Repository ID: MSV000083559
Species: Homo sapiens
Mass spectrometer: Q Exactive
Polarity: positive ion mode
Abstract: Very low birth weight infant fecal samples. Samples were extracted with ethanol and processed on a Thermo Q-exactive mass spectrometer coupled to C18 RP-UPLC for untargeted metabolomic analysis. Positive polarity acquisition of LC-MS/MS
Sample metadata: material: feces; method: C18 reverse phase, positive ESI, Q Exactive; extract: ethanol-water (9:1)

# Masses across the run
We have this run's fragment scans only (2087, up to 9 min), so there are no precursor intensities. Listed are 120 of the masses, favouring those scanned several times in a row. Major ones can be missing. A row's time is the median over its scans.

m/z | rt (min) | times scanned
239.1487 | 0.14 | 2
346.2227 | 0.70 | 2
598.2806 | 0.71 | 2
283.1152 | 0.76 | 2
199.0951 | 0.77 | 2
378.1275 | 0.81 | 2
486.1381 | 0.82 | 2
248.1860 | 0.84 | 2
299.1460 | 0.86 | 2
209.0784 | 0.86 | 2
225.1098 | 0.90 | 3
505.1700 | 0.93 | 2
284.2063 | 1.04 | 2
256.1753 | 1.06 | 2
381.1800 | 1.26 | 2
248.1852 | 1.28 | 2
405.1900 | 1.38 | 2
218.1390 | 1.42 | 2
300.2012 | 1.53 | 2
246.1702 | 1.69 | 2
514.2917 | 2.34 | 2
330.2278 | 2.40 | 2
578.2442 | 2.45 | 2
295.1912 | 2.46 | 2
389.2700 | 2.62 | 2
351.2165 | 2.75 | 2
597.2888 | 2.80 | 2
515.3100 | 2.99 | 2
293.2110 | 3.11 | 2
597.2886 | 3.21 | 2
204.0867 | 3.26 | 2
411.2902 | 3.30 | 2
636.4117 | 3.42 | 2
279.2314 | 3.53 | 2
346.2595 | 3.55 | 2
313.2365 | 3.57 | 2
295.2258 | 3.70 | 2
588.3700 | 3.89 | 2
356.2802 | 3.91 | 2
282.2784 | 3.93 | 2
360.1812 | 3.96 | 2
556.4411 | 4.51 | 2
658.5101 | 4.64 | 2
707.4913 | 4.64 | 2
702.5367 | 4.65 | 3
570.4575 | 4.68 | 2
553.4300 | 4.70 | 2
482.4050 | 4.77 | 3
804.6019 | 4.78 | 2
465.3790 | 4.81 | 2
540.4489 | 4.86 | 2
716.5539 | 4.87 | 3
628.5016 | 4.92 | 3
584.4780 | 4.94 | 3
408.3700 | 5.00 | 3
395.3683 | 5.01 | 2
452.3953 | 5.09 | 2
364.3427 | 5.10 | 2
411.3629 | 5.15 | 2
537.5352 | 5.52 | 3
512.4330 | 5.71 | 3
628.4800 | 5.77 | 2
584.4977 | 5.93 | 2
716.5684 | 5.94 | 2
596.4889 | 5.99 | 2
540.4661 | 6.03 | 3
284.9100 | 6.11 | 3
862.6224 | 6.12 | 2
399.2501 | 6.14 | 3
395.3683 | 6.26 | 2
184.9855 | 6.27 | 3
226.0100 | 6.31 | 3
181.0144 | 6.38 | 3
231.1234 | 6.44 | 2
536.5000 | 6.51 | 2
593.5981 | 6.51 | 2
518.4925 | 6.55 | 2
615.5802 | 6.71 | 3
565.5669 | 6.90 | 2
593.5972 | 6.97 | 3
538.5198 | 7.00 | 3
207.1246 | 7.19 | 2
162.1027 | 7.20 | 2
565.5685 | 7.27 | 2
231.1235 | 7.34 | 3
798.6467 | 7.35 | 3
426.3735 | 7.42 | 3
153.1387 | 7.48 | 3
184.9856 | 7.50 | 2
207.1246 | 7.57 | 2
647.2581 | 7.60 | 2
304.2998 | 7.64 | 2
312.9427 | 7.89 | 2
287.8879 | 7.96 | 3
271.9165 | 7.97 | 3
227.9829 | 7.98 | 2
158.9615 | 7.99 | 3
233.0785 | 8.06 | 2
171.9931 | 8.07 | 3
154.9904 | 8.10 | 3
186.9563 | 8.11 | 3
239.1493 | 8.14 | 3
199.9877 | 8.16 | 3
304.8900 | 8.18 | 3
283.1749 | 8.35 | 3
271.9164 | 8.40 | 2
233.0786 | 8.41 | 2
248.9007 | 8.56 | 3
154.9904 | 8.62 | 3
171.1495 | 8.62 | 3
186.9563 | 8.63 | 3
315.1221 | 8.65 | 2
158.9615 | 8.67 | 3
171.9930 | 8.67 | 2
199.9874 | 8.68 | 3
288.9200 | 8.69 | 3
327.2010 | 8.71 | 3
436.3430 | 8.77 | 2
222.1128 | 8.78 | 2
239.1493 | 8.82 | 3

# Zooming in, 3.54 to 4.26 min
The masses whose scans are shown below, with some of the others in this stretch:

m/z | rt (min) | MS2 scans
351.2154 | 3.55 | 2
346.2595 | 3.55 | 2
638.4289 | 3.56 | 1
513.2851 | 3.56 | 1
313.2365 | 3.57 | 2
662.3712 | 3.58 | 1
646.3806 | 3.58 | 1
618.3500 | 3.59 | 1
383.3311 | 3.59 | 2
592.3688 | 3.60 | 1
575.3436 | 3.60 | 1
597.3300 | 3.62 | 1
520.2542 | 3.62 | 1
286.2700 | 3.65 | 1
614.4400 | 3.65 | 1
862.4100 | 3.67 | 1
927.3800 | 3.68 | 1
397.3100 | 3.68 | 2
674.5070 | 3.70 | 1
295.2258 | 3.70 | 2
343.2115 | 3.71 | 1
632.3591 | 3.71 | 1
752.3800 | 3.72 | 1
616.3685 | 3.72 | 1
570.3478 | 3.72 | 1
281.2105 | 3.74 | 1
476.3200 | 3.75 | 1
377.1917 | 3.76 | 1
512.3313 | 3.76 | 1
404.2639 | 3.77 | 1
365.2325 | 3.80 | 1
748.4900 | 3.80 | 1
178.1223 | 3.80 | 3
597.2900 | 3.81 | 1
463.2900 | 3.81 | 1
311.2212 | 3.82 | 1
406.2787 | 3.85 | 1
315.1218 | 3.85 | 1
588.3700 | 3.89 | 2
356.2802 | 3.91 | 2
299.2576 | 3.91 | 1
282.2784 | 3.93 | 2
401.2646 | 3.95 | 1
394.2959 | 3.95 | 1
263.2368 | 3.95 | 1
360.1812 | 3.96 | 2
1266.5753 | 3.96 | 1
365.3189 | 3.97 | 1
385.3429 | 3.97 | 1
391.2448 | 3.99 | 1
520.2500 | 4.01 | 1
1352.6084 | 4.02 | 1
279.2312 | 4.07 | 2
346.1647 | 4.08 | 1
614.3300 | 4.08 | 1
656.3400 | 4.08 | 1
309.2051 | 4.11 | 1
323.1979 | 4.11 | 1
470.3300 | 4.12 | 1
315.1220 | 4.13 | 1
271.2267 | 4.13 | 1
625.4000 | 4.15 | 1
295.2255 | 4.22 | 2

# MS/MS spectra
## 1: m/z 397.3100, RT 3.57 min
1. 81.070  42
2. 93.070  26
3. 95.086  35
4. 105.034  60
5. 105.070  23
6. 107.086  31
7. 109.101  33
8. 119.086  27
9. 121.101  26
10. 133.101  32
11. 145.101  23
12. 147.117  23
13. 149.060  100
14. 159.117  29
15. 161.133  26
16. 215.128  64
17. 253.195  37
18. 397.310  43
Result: Ion formula probably C27H41O2+.
Peak formulas, by exact mass: 397.310 precursor; 253.195 C19H25+; 161.133 C12H17+; 159.117 C12H15+; 149.060 C9H9O2+; 147.117 C11H15+; 145.101 C11H13+; 133.101 C10H13+; 119.086 C9H11+; 109.101 C8H13+; 107.086 C8H11+; 105.070 C8H9+; 105.034 C7H5O+; 95.086 C7H11+; 93.070 C7H9+; 81.070 C6H9+

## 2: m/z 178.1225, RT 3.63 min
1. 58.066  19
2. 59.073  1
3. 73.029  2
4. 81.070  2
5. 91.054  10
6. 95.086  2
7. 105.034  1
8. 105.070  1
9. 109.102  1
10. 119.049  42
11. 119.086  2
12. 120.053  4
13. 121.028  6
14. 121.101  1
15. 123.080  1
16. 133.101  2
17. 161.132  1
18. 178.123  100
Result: Composition C11H16NO+; not identified further.
Ranked candidates for C11H16NO [M]+: trimethyl(phenacyl)azanium, C[N+](C)(C)CC(=O)c1ccccc1 (0.37); (2-formylphenyl)methyl-trimethylazanium, C[N+](C)(C)Cc1ccccc1C=O (0.06); (3-formylphenyl)methyl-trimethylazanium, C[N+](C)(C)Cc1cccc(C=O)c1 (0.05); other (0.52)
Peak formulas, by exact mass: 178.123 precursor; 119.086 C9H11+ loss of C2H5NO; 119.049 C8H7O+ loss of C3H9N; 91.054 C7H7+ loss of C4H9NO; 58.066 C3H8N+

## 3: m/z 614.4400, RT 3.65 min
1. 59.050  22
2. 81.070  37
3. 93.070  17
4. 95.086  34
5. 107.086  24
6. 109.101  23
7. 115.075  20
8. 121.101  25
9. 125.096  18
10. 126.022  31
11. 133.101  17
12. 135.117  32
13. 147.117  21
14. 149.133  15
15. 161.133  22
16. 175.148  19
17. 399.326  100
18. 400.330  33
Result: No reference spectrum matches. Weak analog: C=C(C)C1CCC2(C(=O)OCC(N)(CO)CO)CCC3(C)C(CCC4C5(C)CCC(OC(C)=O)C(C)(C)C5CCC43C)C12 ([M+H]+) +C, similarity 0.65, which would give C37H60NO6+. Formula: undetermined. By mass alone: 161.133 C12H17+, 149.133 C11H17+, 147.117 C11H15+, 135.117 C10H15+, 133.101 C10H13+, 109.101 C8H13+, 107.086 C8H11+, 95.086 C7H11+, 93.070 C7H9+, 81.070 C6H9+, 59.050 C3H7O+.

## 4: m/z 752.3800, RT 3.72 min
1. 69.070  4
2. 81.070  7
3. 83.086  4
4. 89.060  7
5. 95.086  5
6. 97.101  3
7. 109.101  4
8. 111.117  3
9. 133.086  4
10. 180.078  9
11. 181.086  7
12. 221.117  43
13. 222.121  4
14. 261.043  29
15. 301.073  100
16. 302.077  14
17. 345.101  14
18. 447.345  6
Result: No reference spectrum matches. Ranked ion formulas (unconfirmed): C45H54NO9+, score 0.14. By mass alone: 95.086 C7H11+, 89.060 C4H9O2+, 81.070 C6H9+.

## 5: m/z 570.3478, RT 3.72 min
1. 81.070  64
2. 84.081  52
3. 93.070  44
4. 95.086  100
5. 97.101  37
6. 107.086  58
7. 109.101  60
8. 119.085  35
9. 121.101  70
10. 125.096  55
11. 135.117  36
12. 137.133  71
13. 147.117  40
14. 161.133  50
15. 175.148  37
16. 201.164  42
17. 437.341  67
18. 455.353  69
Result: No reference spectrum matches. Formula: undetermined. By mass alone: 161.133 C12H17+, 147.117 C11H15+, 137.133 C10H17+, 135.117 C10H15+, 119.085 C9H11+, 109.101 C8H13+, 107.086 C8H11+, 97.101 C7H13+, 95.086 C7H11+, 93.070 C7H9+, 84.081 C5H10N+, 81.070 C6H9+. Possible markers: 84.081 (lysine or pipecolate immonium).

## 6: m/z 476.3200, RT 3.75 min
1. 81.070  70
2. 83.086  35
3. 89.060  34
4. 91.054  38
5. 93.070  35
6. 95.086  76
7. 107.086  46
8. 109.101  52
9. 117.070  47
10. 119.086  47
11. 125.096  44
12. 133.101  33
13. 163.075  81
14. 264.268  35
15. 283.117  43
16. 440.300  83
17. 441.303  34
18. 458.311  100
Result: Ion formula probably C24H46NO8+. This scan alone may not settle the call.
Peak formulas, by exact mass: 458.311 C24H44NO7+ loss of H2O; 440.300 C24H42NO6+ loss of 2 H2O; 264.268 C18H34N+; 163.075 C10H11O2+; 133.101 C10H13+; 125.096 C8H13O+; 119.086 C9H11+; 117.070 C9H9+; 109.101 C8H13+; 107.086 C8H11+; 95.086 C7H11+; 93.070 C7H9+; 91.054 C7H7+; 89.060 C4H9O2+; 83.086 C6H11+; 81.070 C6H9+

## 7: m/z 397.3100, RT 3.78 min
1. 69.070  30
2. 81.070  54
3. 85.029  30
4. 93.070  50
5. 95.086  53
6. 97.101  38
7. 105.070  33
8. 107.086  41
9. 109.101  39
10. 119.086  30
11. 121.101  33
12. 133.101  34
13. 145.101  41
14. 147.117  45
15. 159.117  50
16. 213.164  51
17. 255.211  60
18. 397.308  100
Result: Composition C27H41O2+; not identified further. Likely class: Steroids and steroid derivatives.
Ranked candidates: 3beta,7alpha-Dihydroxy-5-cholestenoate, CC(CCCC(C)C1CCC2C3C(O)C=C4CC(O)CCC4(C)C3CCC12C)C(=O)O as [M+H-2H2O]+ (0.22); CC(CCCC(C)C1CCC2C3C=CC4=CC(O)CCC4(C)C3CCC12C)C(=O)O as [M+H-H2O]+ (0.04); 3beta,4beta-dihydroxycholest-5-en-26-oate, CC(CCCC(C)C1CCC2C3CC=C4C(O)C(O)CCC4(C)C3CCC12C)C(=O)O as [M+H-2H2O]+ (0.04); other (0.70)
Peak formulas, by exact mass: 397.308 precursor; 255.211 C19H27+; 213.164 C16H21+; 159.117 C12H15+; 147.117 C11H15+; 145.101 C11H13+; 133.101 C10H13+; 119.086 C9H11+; 109.101 C8H13+; 107.086 C8H11+; 105.070 C8H9+; 97.101 C7H13+; 95.086 C7H11+; 93.070 C7H9+; 85.029 C4H5O2+; 81.070 C6H9+; 69.070 C5H9+

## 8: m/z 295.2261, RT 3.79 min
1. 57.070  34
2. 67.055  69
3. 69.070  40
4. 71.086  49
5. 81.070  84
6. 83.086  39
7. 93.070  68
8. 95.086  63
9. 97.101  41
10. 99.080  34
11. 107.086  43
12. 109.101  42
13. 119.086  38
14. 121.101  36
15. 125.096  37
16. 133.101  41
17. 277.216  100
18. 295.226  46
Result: Composition C18H31O3+; not identified further. Likely class: Fatty Acyls.
Peak formulas, by exact mass: 295.226 precursor; 277.216 C18H29O2+ loss of H2O; 133.101 C10H13+; 125.096 C8H13O+; 119.086 C9H11+; 109.101 C8H13+; 107.086 C8H11+; 99.080 C6H11O+; 97.101 C7H13+; 95.086 C7H11+; 93.070 C7H9+; 83.086 C6H11+; 81.070 C6H9+; 71.086 C5H11+; 69.070 C5H9+; 67.055 C5H7+; 57.070 C4H9+

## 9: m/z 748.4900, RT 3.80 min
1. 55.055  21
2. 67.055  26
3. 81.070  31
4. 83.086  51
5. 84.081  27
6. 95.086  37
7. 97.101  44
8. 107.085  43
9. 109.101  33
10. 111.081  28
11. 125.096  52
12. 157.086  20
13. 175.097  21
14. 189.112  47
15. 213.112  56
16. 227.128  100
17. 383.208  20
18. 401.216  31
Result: Ion formula probably C38H70NO13+.
Peak formulas, by exact mass: 401.216 C20H33O8+; 383.208 C20H31O7+; 227.128 C12H19O4+; 213.112 C11H17O4+; 189.112 C9H17O4+; 175.097 C8H15O4+; 157.086 C8H13O3+; 125.096 C8H13O+; 111.081 C7H11O+; 109.101 C8H13+; 107.085 C8H11+; 97.101 C7H13+; 95.086 C7H11+; 83.086 C6H11+; 81.070 C6H9+; 67.055 C5H7+; 55.055 C4H7+

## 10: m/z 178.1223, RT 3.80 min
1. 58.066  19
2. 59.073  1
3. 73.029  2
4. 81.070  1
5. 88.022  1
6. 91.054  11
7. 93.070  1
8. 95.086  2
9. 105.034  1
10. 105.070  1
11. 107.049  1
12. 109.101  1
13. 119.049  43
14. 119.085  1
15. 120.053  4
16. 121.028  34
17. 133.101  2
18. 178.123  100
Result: Composition C11H16NO+; not identified further.
Ranked candidates for C11H16NO [M]+: trimethyl(phenacyl)azanium, C[N+](C)(C)CC(=O)c1ccccc1 (0.38); (2-formylphenyl)methyl-trimethylazanium, C[N+](C)(C)Cc1ccccc1C=O (0.06); (3-formylphenyl)methyl-trimethylazanium, C[N+](C)(C)Cc1cccc(C=O)c1 (0.05); other (0.51)
Peak formulas, by exact mass: 178.123 precursor; 119.049 C8H7O+ loss of C3H9N; 91.054 C7H7+ loss of C4H9NO; 58.066 C3H8N+

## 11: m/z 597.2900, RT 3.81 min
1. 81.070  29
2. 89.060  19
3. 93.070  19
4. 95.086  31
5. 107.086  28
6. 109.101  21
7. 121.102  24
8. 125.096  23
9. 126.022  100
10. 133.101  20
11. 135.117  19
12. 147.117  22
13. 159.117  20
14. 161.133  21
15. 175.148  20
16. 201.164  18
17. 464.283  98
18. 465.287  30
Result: Likely Taurochenodeoxycholic acid 3-sulfate, CC(CCC(=O)NCCS(=O)(=O)O)C1CCC2C3C(O)CC4CC(OS(=O)(=O)O)CCC4(C)C3CCC12C or a close isomer (C26H45NO9S2, [M+NH4]+). This scan alone may not settle the call.
Ranked candidates for C26H45NO9S2 [M+NH4]+: Taurochenodeoxycholic acid 3-sulfate, CC(CCC(=O)NCCS(=O)(=O)O)C1CCC2C3C(O)CC4CC(OS(=O)(=O)O)CCC4(C)C3CCC12C (0.28); Taurochenodeoxycholic acid 7-sulfate, CC(CCC(=O)NCCS(=O)(=O)O)C1CCC2C3C(OS(=O)(=O)O)CC4CC(O)CCC4(C)C3CCC12C (0.09); taurodeoxycholic acid 3-sulfate, CC(CCC(=O)NCCS(=O)(=O)O)C1CCC2C3CCC4CC(OS(=O)(=O)O)CCC4(C)C3CC(O)C12C (0.06); other (0.57)
Peak formulas, by exact mass: 464.283 C22H42NO9+; 201.164 C15H21+; 175.148 C13H19+; 161.133 C12H17+; 159.117 C12H15+; 147.117 C11H15+; 135.117 C10H15+; 133.101 C10H13+; 126.022 C2H8NO3S+; 125.096 C8H13O+; 109.101 C8H13+; 107.086 C8H11+; 95.086 C7H11+; 93.070 C7H9+; 89.060 C4H9O2+; 81.070 C6H9+

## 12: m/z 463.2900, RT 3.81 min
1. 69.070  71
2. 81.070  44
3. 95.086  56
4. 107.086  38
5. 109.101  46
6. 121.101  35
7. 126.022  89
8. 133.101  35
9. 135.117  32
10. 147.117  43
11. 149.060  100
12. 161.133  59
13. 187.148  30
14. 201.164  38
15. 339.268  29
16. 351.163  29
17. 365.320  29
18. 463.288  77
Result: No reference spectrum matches. Formula: undetermined. By mass alone: 161.133 C12H17+, 147.117 C11H15+, 135.117 C10H15+, 133.101 C10H13+, 109.101 C8H13+, 107.086 C8H11+, 95.086 C7H11+, 81.070 C6H9+, 69.070 C5H9+.

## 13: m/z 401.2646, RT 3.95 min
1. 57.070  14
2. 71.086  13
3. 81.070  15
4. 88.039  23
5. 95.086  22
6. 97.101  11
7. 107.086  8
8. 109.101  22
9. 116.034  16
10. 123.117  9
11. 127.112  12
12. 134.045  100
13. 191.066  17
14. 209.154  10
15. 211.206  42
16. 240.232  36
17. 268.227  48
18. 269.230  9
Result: C20H37N2O6+; most likely C20H36N2O6 as [M+H]+. No structure assigned.
Ranked candidates for C20H36N2O6 [M+H]+: CCCCCCCCCCCCCC(=O)NCC(=O)NC(CC(=O)O)C(=O)O (in silico) (0.12); CCCCCCCCCCCCCC(=O)NC(CC(=O)O)C(=O)NCC(=O)O (in silico) (0.03); other (0.85)
Peak formulas, by exact mass: 268.227 C16H30NO2+; 240.232 C15H30NO+; 211.206 C14H27O+; 209.154 C13H21O2+; 191.066 C6H11N2O5+; 134.045 C4H8NO4+; 127.112 C8H15O+; 123.117 C9H15+; 116.034 C4H6NO3+; 109.101 C8H13+; 107.086 C8H11+; 97.101 C7H13+; 95.086 C7H11+; 88.039 C3H6NO2+; 81.070 C6H9+; 71.086 C5H11+; 57.070 C4H9+

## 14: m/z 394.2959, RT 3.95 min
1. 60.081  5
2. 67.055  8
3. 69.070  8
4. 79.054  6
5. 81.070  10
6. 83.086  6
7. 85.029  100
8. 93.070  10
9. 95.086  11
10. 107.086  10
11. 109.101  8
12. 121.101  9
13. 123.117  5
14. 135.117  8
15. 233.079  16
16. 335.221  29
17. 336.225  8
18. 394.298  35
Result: CAR 16:3, C23H39NO4, [M+H]+; acylcarnitine by its class-specific fragments.
Peak formulas, by exact mass: 394.298 precursor; 335.221 C20H31O4+ loss of C3H9N; 135.117 C10H15+; 123.117 C9H15+; 109.101 C8H13+; 107.086 C8H11+; 95.086 C7H11+; 93.070 C7H9+; 85.029 C4H5O2+; 83.086 C6H11+; 81.070 C6H9+; 79.054 C6H7+; 69.070 C5H9+; 67.055 C5H7+; 60.081 C3H10N+

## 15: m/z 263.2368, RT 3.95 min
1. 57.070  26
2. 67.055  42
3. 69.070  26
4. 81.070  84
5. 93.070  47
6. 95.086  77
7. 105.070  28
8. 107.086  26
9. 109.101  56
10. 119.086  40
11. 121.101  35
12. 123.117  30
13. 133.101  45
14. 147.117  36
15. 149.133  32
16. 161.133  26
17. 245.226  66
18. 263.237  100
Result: Neutral formula C18H30O ([M+H]+); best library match 2,4,6-Tri-tert-butylphenol, SMILES CC(C)(C)c1cc(C(C)(C)C)cc(C(C)(C)C)c1O. No standard was run, so an isomer is possible.
Peak formulas, by exact mass: 263.237 precursor; 245.226 C18H29+ loss of H2O; 161.133 C12H17+; 149.133 C11H17+; 147.117 C11H15+; 133.101 C10H13+; 123.117 C9H15+; 119.086 C9H11+; 109.101 C8H13+; 107.086 C8H11+; 105.070 C8H9+; 95.086 C7H11+; 93.070 C7H9+; 81.070 C6H9+; 69.070 C5H9+; 67.055 C5H7+; 57.070 C4H9+

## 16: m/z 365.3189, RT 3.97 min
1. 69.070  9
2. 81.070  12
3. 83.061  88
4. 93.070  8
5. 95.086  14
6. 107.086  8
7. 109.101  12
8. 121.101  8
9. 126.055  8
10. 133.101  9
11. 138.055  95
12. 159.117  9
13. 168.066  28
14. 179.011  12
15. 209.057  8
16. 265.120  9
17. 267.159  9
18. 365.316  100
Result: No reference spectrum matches. Formula: undetermined. By mass alone: 159.117 C12H15+, 133.101 C10H13+, 109.101 C8H13+, 107.086 C8H11+, 95.086 C7H11+, 93.070 C7H9+, 83.061 C4H7N2+, 81.070 C6H9+, 69.070 C5H9+.

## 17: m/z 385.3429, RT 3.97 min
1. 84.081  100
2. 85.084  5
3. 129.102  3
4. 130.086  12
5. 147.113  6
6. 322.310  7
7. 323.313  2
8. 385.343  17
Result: C22H45N2O3+; most likely C22H44N2O3 as [M+H]+. No structure assigned. Likely class: Carboxylic acids and derivatives.
Ranked candidates for C22H44N2O3 [M+H]+: 2-amino-6-(hexadecanoylamino)hexanoic acid, CCCCCCCCCCCCCCCC(=O)NCCCCC(N)C(=O)O (0.18); Lys-C16:0, CCCCCCCCCCCCCCCC(=O)NC(CCCCN)C(=O)O (0.12); other (0.70)
Peak formulas, by exact mass: 385.343 precursor; 322.310 C21H40NO+ loss of CH5NO2; 147.113 C6H15N2O2+; 130.086 C6H12NO2+; 84.081 C5H10N+

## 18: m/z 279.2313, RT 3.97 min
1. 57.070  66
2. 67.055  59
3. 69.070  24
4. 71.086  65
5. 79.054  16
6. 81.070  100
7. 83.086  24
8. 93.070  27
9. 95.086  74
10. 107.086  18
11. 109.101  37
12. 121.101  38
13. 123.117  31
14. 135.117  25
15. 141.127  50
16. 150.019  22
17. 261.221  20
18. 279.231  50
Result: Composition C18H31O2+; not identified further.
Peak formulas, by exact mass: 279.231 precursor; 261.221 C18H29O+ loss of H2O; 141.127 C9H17O+; 135.117 C10H15+; 123.117 C9H15+; 109.101 C8H13+; 107.086 C8H11+; 95.086 C7H11+; 93.070 C7H9+; 83.086 C6H11+; 81.070 C6H9+; 79.054 C6H7+; 71.086 C5H11+; 69.070 C5H9+; 67.055 C5H7+; 57.070 C4H9+

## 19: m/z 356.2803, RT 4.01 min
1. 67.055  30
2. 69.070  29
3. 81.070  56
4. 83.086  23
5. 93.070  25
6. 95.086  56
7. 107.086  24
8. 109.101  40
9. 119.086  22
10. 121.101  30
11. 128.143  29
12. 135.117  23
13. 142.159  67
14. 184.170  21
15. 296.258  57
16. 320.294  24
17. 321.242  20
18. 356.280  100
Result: C20H38NO4+; most likely C20H37NO4 as [M+H]+. No structure assigned.
Peak formulas, by exact mass: 356.280 precursor; 321.242 C20H33O3+ loss of H2O + NH3; 296.258 C18H34NO2+ loss of C2H4O2; 184.170 C11H22NO+; 142.159 C9H20N+; 135.117 C10H15+; 128.143 C8H18N+; 119.086 C9H11+; 109.101 C8H13+; 107.086 C8H11+; 95.086 C7H11+; 93.070 C7H9+; 83.086 C6H11+; 81.070 C6H9+; 69.070 C5H9+; 67.055 C5H7+

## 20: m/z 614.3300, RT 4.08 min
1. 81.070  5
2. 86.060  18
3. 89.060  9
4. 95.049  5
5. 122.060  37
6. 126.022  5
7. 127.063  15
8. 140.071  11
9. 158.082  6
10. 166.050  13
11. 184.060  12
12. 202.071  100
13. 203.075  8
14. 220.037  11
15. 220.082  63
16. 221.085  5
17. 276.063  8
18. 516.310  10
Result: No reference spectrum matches. Ranked ion formulas (unconfirmed): C27H53NO12P+, score 0.44. By mass alone: 158.082 C7H12NO3+, 89.060 C4H9O2+, 86.060 C4H8NO+, 81.070 C6H9+.

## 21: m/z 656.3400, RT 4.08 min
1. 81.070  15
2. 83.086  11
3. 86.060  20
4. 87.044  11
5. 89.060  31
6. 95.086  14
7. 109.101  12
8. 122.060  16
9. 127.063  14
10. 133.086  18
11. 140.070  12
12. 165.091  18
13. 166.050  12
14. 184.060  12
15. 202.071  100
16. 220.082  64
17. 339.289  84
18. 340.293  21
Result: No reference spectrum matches. Formula: undetermined. By mass alone: 109.101 C8H13+, 95.086 C7H11+, 89.060 C4H9O2+, 87.044 C4H7O2+, 86.060 C4H8NO+, 83.086 C6H11+, 81.070 C6H9+. Possible markers: 89.060 (polyethylene glycol unit).

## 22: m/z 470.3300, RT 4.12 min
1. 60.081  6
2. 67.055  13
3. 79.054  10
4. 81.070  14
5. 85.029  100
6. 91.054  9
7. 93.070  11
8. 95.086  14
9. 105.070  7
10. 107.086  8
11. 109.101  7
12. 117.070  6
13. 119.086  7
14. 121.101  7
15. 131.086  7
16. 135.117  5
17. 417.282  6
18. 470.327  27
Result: Composition C29H44NO4+; not identified further.
Peak formulas, by exact mass: 470.327 precursor; 135.117 C10H15+; 131.086 C10H11+; 119.086 C9H11+; 117.070 C9H9+; 109.101 C8H13+; 107.086 C8H11+; 105.070 C8H9+; 95.086 C7H11+; 93.070 C7H9+; 91.054 C7H7+; 85.029 C4H5O2+; 81.070 C6H9+; 79.054 C6H7+; 67.055 C5H7+; 60.081 C3H10N+

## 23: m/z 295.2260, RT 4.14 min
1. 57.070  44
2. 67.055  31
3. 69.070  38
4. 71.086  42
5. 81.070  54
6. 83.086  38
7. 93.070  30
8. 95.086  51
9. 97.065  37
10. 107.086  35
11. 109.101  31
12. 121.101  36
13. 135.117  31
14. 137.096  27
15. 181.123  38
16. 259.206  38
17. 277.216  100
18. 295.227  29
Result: Composition C18H31O3+; not identified further.
Peak formulas, by exact mass: 295.227 precursor; 277.216 C18H29O2+ loss of H2O; 259.206 C18H27O+ loss of 2 H2O; 181.123 C11H17O2+; 137.096 C9H13O+; 135.117 C10H15+; 109.101 C8H13+; 107.086 C8H11+; 97.065 C6H9O+; 95.086 C7H11+; 93.070 C7H9+; 83.086 C6H11+; 81.070 C6H9+; 71.086 C5H11+; 69.070 C5H9+; 67.055 C5H7+; 57.070 C4H9+

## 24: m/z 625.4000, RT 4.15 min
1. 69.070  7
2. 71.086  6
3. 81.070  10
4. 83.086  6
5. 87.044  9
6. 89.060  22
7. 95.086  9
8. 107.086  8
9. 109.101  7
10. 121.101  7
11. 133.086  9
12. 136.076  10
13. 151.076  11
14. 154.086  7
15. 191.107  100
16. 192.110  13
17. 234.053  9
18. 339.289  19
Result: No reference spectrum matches. Formula: undetermined. By mass alone: 109.101 C8H13+, 107.086 C8H11+, 95.086 C7H11+, 89.060 C4H9O2+, 87.044 C4H7O2+, 83.086 C6H11+, 81.070 C6H9+, 71.086 C5H11+, 69.070 C5H9+. Possible markers: 89.060 (polyethylene glycol unit).

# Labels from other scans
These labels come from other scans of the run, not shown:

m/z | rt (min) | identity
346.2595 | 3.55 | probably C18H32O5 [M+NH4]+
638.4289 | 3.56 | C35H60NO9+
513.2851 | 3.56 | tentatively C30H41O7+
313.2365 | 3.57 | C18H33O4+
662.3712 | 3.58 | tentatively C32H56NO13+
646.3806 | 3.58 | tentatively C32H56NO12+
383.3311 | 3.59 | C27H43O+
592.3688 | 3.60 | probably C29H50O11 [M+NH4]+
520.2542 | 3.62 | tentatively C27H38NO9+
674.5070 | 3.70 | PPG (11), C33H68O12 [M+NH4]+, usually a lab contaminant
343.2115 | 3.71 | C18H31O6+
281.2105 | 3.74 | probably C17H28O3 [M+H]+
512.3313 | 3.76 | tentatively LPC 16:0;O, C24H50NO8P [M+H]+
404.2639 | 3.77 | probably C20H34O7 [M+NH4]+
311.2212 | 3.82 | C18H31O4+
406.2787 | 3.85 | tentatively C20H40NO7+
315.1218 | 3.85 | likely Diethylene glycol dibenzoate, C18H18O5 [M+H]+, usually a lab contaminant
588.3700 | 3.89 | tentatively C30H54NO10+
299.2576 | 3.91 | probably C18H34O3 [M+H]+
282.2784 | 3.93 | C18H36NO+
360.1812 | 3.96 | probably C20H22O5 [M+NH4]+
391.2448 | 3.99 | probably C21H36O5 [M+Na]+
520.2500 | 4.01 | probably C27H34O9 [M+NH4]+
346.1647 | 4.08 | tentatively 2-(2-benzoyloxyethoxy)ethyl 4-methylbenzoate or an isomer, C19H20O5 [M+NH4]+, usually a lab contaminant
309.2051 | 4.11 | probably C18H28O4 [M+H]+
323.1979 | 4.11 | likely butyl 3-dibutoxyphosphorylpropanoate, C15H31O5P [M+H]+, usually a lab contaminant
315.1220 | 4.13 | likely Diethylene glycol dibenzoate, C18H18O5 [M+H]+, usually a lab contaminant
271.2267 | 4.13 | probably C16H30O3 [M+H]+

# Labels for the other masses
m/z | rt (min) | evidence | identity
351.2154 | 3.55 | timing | probably [M+Na]+ of the molecule that gives 346.2595 (C18H32O5)
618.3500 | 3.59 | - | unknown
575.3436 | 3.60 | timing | probably [M+H]+ of the molecule that gives 592.3688 (C29H50O11)
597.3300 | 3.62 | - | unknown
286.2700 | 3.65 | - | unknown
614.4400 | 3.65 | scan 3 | unknown
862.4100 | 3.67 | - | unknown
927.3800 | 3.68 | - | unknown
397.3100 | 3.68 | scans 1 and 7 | tentatively C27H41O2+
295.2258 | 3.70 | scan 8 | C18H31O3+
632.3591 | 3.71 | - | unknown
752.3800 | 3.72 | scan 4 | unknown
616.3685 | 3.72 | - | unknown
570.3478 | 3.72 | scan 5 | unknown
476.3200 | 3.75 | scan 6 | tentatively C24H46NO8+
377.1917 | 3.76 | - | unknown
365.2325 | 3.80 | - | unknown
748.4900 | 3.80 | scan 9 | tentatively C38H70NO13+
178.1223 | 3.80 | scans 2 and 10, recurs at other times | C11H16NO+ (perhaps background, or a peak's tail)
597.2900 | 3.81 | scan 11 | likely Taurochenodeoxycholic acid 3-sulfate or an isomer, C26H45NO9S2 [M+NH4]+
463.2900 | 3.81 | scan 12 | unknown
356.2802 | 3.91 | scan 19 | probably C20H37NO4 [M+H]+
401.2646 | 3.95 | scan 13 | probably C20H36N2O6 [M+H]+
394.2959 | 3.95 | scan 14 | CAR 16:3, C23H39NO4 [M+H]+
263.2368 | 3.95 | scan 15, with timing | putatively 2,4,6-Tri-tert-butylphenol, C18H30O [M+H]+, usually a lab contaminant, though it may just be [M+H-2H2O]+ of the molecule that gives 299.2576 (C18H34O3)
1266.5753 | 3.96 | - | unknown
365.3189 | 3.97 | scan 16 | unknown
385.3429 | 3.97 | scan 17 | probably C22H44N2O3 [M+H]+
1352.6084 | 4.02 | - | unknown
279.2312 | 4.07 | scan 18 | C18H31O2+
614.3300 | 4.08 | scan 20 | unknown
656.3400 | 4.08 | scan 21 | unknown
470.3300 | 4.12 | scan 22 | C29H44NO4+
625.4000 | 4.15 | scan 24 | unknown
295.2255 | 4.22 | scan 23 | C18H31O3+

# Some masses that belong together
- At 3.55 min, 2 masses probably come from one molecule, C18H32O5: 346.2595 [M+NH4]+ and 351.2154 [M+Na]+.
- At 3.60 min, 2 masses probably come from one molecule, C29H50O11: 592.3688 [M+NH4]+ and 575.3436 [M+H]+.